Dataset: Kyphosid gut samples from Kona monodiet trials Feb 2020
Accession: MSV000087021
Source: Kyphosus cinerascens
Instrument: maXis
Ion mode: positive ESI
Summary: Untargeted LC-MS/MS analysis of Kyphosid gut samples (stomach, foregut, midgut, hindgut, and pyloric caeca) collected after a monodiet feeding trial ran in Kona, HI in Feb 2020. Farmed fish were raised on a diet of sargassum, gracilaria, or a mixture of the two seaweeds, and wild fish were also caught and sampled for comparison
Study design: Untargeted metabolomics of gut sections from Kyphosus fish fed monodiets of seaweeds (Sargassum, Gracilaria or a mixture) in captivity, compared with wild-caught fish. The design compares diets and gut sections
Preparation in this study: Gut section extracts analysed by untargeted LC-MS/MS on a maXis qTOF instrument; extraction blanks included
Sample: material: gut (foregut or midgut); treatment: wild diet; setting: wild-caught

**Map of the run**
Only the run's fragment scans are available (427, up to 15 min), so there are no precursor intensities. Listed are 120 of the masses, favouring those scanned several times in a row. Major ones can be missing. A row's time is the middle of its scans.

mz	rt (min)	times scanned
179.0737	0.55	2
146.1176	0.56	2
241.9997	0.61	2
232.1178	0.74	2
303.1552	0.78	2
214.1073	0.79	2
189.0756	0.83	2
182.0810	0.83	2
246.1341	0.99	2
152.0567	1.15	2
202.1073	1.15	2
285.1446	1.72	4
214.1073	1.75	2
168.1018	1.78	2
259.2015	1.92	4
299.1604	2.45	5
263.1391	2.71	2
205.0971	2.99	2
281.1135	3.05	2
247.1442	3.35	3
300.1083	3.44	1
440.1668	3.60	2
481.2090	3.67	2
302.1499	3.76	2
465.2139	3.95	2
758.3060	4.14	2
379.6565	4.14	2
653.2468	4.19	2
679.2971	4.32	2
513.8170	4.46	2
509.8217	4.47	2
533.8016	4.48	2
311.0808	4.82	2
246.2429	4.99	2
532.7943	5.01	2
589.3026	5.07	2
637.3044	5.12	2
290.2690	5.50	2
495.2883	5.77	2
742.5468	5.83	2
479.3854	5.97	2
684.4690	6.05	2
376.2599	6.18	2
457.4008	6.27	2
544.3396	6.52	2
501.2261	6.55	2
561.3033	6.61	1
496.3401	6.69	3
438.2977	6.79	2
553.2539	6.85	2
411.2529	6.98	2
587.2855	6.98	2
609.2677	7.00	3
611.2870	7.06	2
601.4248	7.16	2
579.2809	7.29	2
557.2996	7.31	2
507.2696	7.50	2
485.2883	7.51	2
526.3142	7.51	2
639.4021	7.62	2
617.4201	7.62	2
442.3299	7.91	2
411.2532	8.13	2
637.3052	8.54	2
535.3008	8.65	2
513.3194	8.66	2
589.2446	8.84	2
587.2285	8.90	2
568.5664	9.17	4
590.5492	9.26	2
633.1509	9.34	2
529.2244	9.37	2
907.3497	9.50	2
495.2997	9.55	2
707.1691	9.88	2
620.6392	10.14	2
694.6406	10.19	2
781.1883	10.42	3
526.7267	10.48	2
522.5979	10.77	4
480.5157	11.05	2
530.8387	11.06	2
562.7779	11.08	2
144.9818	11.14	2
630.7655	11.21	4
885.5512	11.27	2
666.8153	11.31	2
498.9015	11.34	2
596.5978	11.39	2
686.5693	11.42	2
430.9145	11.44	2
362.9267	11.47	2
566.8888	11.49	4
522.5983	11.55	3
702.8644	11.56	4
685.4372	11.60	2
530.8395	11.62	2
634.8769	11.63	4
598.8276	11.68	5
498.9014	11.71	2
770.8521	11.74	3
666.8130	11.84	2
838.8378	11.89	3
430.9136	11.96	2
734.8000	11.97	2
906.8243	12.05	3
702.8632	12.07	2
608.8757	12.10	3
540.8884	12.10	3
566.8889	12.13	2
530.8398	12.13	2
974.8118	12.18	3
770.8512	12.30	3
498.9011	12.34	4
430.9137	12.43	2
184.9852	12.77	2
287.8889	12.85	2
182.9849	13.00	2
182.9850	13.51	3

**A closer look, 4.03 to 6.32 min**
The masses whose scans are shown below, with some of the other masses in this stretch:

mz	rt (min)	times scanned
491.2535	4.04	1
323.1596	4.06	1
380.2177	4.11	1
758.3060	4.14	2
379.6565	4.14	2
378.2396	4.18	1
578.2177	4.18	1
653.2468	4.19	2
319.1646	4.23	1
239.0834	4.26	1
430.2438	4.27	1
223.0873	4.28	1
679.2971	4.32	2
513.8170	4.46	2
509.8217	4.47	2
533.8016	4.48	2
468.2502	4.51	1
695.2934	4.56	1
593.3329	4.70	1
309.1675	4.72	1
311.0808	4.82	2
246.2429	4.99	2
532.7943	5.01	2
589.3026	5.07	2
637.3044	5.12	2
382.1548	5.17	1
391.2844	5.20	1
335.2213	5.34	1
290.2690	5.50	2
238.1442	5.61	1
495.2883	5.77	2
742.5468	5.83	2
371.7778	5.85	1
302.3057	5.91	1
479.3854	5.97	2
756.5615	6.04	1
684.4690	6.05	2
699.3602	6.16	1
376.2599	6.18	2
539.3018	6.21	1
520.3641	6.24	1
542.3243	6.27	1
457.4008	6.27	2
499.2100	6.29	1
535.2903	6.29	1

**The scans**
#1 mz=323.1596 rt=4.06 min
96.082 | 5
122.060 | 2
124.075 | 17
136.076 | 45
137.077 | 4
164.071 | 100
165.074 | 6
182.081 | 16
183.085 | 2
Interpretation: Best ion formula, uncertain: C16H23N2O5+.
Peak assignments: m/z 96.082 C6H10N+; m/z 124.075 C7H10NO+; m/z 136.076 C8H10NO+; m/z 164.071 C9H10NO2+; m/z 182.081 C9H12NO3+

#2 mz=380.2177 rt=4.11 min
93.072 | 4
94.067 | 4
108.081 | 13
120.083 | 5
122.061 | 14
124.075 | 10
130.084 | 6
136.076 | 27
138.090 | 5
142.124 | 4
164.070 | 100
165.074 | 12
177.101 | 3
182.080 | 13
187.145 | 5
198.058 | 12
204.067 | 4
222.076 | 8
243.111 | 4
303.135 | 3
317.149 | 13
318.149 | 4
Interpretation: Best ion formula, uncertain: C19H30N3O5+.
Peak assignments: m/z 108.081 C7H10N+; m/z 122.061 C7H8NO+; m/z 124.075 C7H10NO+; m/z 136.076 C8H10NO+; m/z 164.070 C9H10NO2+; m/z 182.080 C9H12NO3+; m/z 222.076 C11H12NO4+; m/z 317.149 C17H21N2O4+

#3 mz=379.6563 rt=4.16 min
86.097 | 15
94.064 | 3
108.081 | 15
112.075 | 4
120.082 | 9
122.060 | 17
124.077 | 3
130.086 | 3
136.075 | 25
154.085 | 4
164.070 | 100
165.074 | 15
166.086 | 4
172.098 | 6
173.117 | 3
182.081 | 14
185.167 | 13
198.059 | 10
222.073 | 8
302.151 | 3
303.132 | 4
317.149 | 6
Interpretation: Fragments with one fitting formula: 136.075 C8H10NO+, 122.060 C7H8NO+, 108.081 C7H10N+. Possible markers: 136.075 (tyrosine immonium).

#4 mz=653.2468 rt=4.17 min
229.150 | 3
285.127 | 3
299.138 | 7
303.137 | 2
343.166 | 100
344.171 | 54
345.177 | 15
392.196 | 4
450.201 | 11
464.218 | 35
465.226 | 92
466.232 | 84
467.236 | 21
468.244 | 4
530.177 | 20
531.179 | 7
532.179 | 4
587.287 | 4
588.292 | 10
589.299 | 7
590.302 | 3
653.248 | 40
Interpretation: Best ion formula, uncertain: C33H41N4O6S2+.
Peak assignments: m/z 343.166 C19H23N2O4+; m/z 344.171 C17H30NO2S2+; m/z 530.177 C26H32N3O5S2+; m/z 588.292 C33H40N4O6+•; m/z 653.248 C33H41N4O6S2+ (precursor)

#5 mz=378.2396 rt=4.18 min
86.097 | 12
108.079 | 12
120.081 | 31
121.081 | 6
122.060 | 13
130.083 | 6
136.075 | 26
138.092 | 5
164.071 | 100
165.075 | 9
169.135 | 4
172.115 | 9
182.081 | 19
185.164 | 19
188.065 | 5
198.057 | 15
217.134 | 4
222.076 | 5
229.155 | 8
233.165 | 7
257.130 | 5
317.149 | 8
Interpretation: Ion C20H32N3O4+, likely [M+H]+ of C20H31N3O4; structure open. This scan alone may not settle the call.
Peak assignments: m/z 86.097 C5H12N+; m/z 120.081 C8H10N+; m/z 122.060 C7H8NO+; m/z 136.075 C8H10NO+; m/z 138.092 C8H12NO+; m/z 164.071 C9H10NO2+; m/z 182.081 C9H12NO3+; m/z 217.134 C13H17N2O+; m/z 222.076 C11H12NO4+; m/z 229.155 C11H21N2O3+; m/z 233.165 C14H21N2O+
Ranked candidates for C20H31N3O4 [M+H]+: Val-Leu-Phe, CC(C)CC(NC(=O)C(N)C(C)C)C(=O)NC(Cc1ccccc1)C(=O)O, p=13%; Val-Ile-Phe, CCC(C)C(NC(=O)C(N)C(C)C)C(=O)NC(Cc1ccccc1)C(=O)O, p=6%; something else, p=81%

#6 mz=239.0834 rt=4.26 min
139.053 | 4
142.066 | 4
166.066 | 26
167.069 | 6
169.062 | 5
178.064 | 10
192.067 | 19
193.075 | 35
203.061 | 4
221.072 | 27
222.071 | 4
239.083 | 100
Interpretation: Mass differences fit H2O to 221.072. Fragments with one fitting formula: 166.066 C12H8N+.

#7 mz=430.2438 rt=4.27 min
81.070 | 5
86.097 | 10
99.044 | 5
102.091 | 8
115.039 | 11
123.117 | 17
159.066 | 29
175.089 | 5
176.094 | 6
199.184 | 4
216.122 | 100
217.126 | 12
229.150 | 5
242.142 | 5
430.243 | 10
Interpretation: The ion is C21H36NO8+.

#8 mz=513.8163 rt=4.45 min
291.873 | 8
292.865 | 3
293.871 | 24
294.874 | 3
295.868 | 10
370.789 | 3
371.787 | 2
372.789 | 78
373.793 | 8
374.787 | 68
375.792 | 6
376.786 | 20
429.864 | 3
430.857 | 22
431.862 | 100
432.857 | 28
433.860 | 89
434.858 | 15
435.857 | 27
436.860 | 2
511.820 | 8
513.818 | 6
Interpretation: Likely inorganic or metal-containing ion.

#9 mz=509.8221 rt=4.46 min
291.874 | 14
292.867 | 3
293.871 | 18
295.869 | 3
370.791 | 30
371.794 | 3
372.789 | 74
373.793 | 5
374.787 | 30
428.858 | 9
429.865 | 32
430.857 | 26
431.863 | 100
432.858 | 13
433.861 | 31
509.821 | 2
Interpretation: Likely inorganic or metal-containing ion.

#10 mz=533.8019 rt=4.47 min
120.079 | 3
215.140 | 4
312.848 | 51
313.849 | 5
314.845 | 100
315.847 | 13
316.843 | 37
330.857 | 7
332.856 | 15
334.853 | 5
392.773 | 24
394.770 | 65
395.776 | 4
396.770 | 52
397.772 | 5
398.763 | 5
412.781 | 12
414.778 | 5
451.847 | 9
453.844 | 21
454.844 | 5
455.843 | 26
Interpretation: Likely inorganic or metal-containing ion.

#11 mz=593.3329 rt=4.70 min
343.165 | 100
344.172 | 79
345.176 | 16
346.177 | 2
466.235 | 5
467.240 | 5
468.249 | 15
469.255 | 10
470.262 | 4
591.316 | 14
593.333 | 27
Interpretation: Ion C33H45N4O6+, likely [M+H]+ of C33H44N4O6; structure open. Likely class: Tetrapyrroles and derivatives.
Peak assignments: m/z 343.165 C19H23N2O4+; m/z 344.172 C19H24N2O4+•; m/z 466.235 C26H32N3O5+; m/z 468.249 C26H34N3O5+; m/z 593.333 C33H45N4O6+ (precursor)
Ranked candidates for C33H44N4O6 [M+H]+: CCC1=C(C)C(=O)NC1CC1=NC(=Cc2[nH]c(CC3NC(=O)C(CC)C3C)c(C)c2CCC(=O)O)C(CCC(=O)O)=C1C (in silico), p=12%; CCC=C(C)C(Cc1[nH]c(C=C2N=C(CC3NC(=O)C(C)=C3CC)C(C)=C2CCC(=O)O)c(CCC(=O)O)c1C)NC=O, p=4%; something else, p=84%

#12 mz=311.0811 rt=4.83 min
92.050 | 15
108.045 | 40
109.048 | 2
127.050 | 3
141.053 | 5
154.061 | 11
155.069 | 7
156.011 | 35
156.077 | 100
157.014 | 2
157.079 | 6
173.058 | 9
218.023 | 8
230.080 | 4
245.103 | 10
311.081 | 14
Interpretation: [M+H]+ of C12H14N4O4S, probably Sulfadimethoxine, COc1cc(NS(=O)(=O)c2ccc(N)cc2)nc(OC)n1. Likely class: Benzene and substituted derivatives.
Peak assignments: m/z 92.050 C6H6N+ (*c1ccc(N)cc1); m/z 108.045 C6H6NO+; m/z 154.061 C6H8N3O2+ (*Nc1cc(OC)nc(OC)n1); m/z 156.011 C6H6NO2S+ (*S(=O)(=O)c1ccc(N)cc1); m/z 156.077 C6H10N3O2+ (*Nc1cc(OC)nc(OC)n1); m/z 218.023 C6H8N3O4S+ (*S(=O)(=O)Nc1cc(OC)nc(OC)n1); m/z 245.103 C12H13N4O2+; m/z 311.081 C12H15N4O4S+ (precursor)
Ranked candidates for C12H14N4O4S [M+H]+: Sulfadimethoxine, COc1cc(NS(=O)(=O)c2ccc(N)cc2)nc(OC)n1, p=79%; sulphamoprine, COc1cc(OC)nc(NS(=O)(=O)c2ccc(N)cc2)n1, p=9%; Sulfadoxine, COc1ncnc(NS(=O)(=O)c2ccc(N)cc2)c1OC, p=5%; something else, p=7%

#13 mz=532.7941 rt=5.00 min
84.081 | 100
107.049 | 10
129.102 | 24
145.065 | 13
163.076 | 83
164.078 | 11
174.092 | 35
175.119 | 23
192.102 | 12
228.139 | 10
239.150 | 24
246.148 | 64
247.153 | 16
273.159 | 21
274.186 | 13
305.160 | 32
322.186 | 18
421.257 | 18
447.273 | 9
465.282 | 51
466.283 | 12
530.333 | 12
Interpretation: Fragments with one fitting formula: 129.102 C6H13N2O+, 107.049 C7H7O+, 84.081 C5H10N+. Possible markers: 84.081 (lysine or pipecolate immonium).

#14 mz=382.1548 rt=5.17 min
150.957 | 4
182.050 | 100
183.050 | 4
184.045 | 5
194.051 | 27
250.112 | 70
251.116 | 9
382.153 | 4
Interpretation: [M+H]+ of C16H23N5O4S, probably CSc1nc(NCC=C(C)C)c2ncn(C3OC(CO)C(O)C3O)c2n1.
Peak assignments: m/z 182.050 C6H8N5S+; m/z 194.051 C9H10N2OS+•; m/z 250.112 C11H16N5S+ (*n1cnc2c(NCC=C(C)C)nc(SC)nc21); m/z 382.153 C16H24N5O4S+ (precursor)
Ranked candidates for C16H23N5O4S [M+H]+: CSc1nc(NCC=C(C)C)c2ncn(C3OC(CO)C(O)C3O)c2n1, p=77%; something else, p=23%

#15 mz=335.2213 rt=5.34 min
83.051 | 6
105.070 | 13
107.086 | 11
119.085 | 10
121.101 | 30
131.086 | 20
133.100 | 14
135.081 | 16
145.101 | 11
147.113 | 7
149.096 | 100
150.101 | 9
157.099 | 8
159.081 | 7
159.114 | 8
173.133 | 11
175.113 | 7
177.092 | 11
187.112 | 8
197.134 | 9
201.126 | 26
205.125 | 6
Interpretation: Ion C20H31O4+, likely [M+H]+ of C20H30O4; structure open.
Peak assignments: m/z 105.070 C8H9+; m/z 107.086 C8H11+; m/z 119.085 C9H11+; m/z 121.101 C9H13+; m/z 131.086 C10H11+; m/z 133.100 C10H13+; m/z 135.081 C9H11O+; m/z 145.101 C11H13+; m/z 149.096 C10H13O+; m/z 159.081 C11H11O+; m/z 173.133 C13H17+; m/z 187.112 C13H15O+

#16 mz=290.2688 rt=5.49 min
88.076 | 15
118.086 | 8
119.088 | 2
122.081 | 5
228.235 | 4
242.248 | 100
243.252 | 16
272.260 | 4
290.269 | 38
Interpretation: Ion C16H36NO3+, likely [M+H]+ of C16H35NO3; structure open. Likely class: Organonitrogen compounds.
Peak assignments: m/z 88.076 C4H10NO+; m/z 118.086 C5H12NO2+; m/z 122.081 C4H12NO3+; m/z 242.248 C15H32NO+; m/z 290.269 C16H36NO3+ (precursor)
Ranked candidates for C16H35NO3 [M+H]+: N,N-bis(2-hydroxyethyl)dodecan-1-amine oxide, CCCCCCCCCCCC[N+]([O-])(CCO)CCO, p=46%; something else, p=54%

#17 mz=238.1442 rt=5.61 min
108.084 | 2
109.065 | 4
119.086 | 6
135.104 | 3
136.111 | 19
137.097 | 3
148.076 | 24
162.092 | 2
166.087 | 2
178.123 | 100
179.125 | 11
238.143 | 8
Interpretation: Ion C13H20NO3+, likely [M+H]+ of C13H19NO3; structure open.
Peak assignments: m/z 109.065 C7H9O+; m/z 119.086 C9H11+; m/z 136.111 C9H14N+; m/z 148.076 C9H10NO+; m/z 178.123 C11H16NO+; m/z 238.143 C13H20NO3+ (precursor)

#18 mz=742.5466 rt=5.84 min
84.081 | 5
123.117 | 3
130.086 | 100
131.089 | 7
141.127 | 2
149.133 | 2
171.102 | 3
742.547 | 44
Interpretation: Ranked ion formulas (unconfirmed): C41H76NO10+, score 0.75. Top candidate: [M+H]+ of C41H75NO10. Under C41H76NO10+: assigned ions: 130.086 C6H12NO2+, 84.081 C5H10N+.

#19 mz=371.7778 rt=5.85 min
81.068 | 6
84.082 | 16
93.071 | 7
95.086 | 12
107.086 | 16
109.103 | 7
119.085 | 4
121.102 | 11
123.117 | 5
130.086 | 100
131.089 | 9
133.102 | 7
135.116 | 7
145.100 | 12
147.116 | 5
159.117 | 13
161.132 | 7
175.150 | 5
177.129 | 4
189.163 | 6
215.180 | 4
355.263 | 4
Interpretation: Fragments with one fitting formula: 159.117 C12H15+, 133.102 C10H13+, 130.086 C6H12NO2+, 121.102 C9H13+, 107.086 C8H11+.

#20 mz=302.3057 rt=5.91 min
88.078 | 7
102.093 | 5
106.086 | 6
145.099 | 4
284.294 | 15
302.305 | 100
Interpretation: The ion is C18H40NO2+.

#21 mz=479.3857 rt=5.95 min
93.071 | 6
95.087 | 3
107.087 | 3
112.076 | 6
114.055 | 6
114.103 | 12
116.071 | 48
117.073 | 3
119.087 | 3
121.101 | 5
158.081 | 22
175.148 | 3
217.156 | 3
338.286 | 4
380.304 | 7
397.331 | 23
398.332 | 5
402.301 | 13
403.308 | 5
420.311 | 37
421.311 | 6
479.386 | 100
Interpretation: Best ion formula, uncertain: C28H51N2O4+. This scan alone may not settle the call.
Peak assignments: m/z 93.071 C7H9+; m/z 112.076 C6H10NO+; m/z 114.055 C5H8NO2+; m/z 116.071 C5H10NO2+; m/z 119.087 C9H11+; m/z 121.101 C9H13+; m/z 158.081 C7H12NO3+; m/z 175.148 C13H19+; m/z 380.304 C22H40N2O3+•; m/z 397.331 C24H45O4+; m/z 402.301 C25H40NO3+; m/z 403.308 C25H41NO3+•; m/z 420.311 C25H42NO4+; m/z 479.386 C28H51N2O4+ (precursor)

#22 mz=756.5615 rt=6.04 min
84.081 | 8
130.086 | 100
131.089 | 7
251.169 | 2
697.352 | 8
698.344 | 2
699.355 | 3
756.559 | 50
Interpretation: Fragments with one fitting formula: 130.086 C6H12NO2+, 84.081 C5H10N+.

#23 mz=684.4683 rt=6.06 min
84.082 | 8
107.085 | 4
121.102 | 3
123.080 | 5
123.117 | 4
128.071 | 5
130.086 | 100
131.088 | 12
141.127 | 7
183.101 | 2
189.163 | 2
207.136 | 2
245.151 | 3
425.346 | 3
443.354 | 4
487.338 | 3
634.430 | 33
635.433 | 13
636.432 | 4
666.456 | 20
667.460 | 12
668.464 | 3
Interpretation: Mass differences fit H2O to 666.456. Fragments with one fitting formula: 130.086 C6H12NO2+, 128.071 C6H10NO2+, 123.080 C8H11O+.

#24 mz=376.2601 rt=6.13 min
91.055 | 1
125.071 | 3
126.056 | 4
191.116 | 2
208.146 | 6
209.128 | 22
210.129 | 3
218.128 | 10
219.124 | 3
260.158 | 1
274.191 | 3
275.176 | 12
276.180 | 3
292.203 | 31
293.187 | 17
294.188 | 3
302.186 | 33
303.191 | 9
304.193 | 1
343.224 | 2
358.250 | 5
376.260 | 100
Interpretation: [M+H]+ of C21H33N3O3, probably CC(C)(C)C(=O)Nc1cc(NC(=O)C(C)(C)C)cc(NC(=O)C(C)(C)C)c1. Likely class: Benzene and substituted derivatives.
Peak assignments: m/z 91.055 C7H7+; m/z 125.071 C6H9N2O+; m/z 126.056 C6H8NO2+; m/z 208.146 C13H20O2+•; m/z 209.128 C11H17N2O2+; m/z 218.128 C12H16N3O+; m/z 274.191 C16H24N3O+; m/z 275.176 C16H23N2O2+ (*c1cc(NC(=O)C(C)(C)C)cc(NC(=O)C(C)(C)C)c1); m/z 292.203 C16H26N3O2+ (*Nc1cc(NC(=O)C(C)(C)C)cc(NC(=O)C(C)(C)C)c1); m/z 293.187 C16H25N2O3+; m/z 302.186 C17H24N3O2+; m/z 358.250 C21H32N3O2+; m/z 376.260 C21H34N3O3+ (precursor)
Ranked candidates for C21H33N3O3 [M+H]+: CC(C)(C)C(=O)Nc1cc(NC(=O)C(C)(C)C)cc(NC(=O)C(C)(C)C)c1, p=70%; something else, p=30%

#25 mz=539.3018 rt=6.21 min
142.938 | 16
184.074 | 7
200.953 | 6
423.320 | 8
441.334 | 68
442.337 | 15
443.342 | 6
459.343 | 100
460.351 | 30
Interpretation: Ion C27H48NaO7S+, likely [M+Na]+ of C27H48O7S; structure open. This scan alone may not settle the call.
Peak assignments: m/z 441.334 C27H46NaO3+; m/z 459.343 C27H48NaO4+

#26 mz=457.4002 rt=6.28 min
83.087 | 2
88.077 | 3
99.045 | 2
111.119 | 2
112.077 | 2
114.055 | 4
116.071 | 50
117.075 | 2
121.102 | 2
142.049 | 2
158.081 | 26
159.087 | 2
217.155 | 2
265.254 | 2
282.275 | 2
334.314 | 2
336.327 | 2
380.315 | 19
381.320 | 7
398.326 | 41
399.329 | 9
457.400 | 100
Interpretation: Mass differences fit C3H9N to 398.326. Ranked ion formulas (unconfirmed): C26H53N2O4+, score 0.84. Top candidate: [M+H]+ of C26H52N2O4. Under C26H53N2O4+: fragment formulas: 398.326 C23H44NO4+, 380.315 C23H42NO3+, 336.327 C22H42NO+, 158.081 C7H12NO3+, 121.102 C9H13+, 116.071 C5H10NO2+, 114.055 C5H8NO2+.

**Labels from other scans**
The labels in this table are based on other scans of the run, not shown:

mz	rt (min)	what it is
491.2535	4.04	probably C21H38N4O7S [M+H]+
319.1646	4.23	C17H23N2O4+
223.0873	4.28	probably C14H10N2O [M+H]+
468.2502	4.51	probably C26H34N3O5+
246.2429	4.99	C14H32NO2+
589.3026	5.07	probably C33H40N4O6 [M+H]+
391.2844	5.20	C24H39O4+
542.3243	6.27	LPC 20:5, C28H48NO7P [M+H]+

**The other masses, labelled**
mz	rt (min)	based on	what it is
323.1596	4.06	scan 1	tentatively C16H23N2O5+
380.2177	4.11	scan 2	tentatively C19H30N3O5+
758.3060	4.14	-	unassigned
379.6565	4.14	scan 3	unassigned
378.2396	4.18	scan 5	probably C20H31N3O4 [M+H]+
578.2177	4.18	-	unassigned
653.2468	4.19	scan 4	tentatively C33H41N4O6S2+
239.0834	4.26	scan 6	unassigned
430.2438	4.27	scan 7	probably C21H36NO8+
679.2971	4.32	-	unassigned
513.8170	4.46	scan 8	probably an inorganic or metal-containing ion
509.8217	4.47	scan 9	probably an inorganic or metal-containing ion
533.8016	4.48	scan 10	probably an inorganic or metal-containing ion
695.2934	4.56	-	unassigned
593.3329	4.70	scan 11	probably C33H44N4O6 [M+H]+
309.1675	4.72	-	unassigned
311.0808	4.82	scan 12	likely Sulfadimethoxine, C12H14N4O4S [M+H]+, often an added standard
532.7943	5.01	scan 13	unassigned
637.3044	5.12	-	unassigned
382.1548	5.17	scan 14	likely CSc1nc(NCC=C(C)C)c2ncn(C3OC(CO)C(O)C3O)c2n1, C16H23N5O4S [M+H]+
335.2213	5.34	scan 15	probably C20H30O4 [M+H]+
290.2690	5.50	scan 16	probably C16H35NO3 [M+H]+
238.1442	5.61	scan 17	probably C13H19NO3 [M+H]+
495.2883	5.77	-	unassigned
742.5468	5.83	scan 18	unassigned
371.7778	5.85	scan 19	unassigned
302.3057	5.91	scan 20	probably C18H40NO2+
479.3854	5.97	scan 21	tentatively C28H51N2O4+
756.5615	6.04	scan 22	unassigned
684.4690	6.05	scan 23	unassigned
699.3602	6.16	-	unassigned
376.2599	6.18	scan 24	likely CC(C)(C)C(=O)Nc1cc(NC(=O)C(C)(C)C)cc(NC(=O)C(C)(C)C)c1, C21H33N3O3 [M+H]+, usually a lab contaminant
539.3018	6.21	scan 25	probably C27H48O7S [M+Na]+
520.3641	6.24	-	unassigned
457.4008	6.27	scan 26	unassigned
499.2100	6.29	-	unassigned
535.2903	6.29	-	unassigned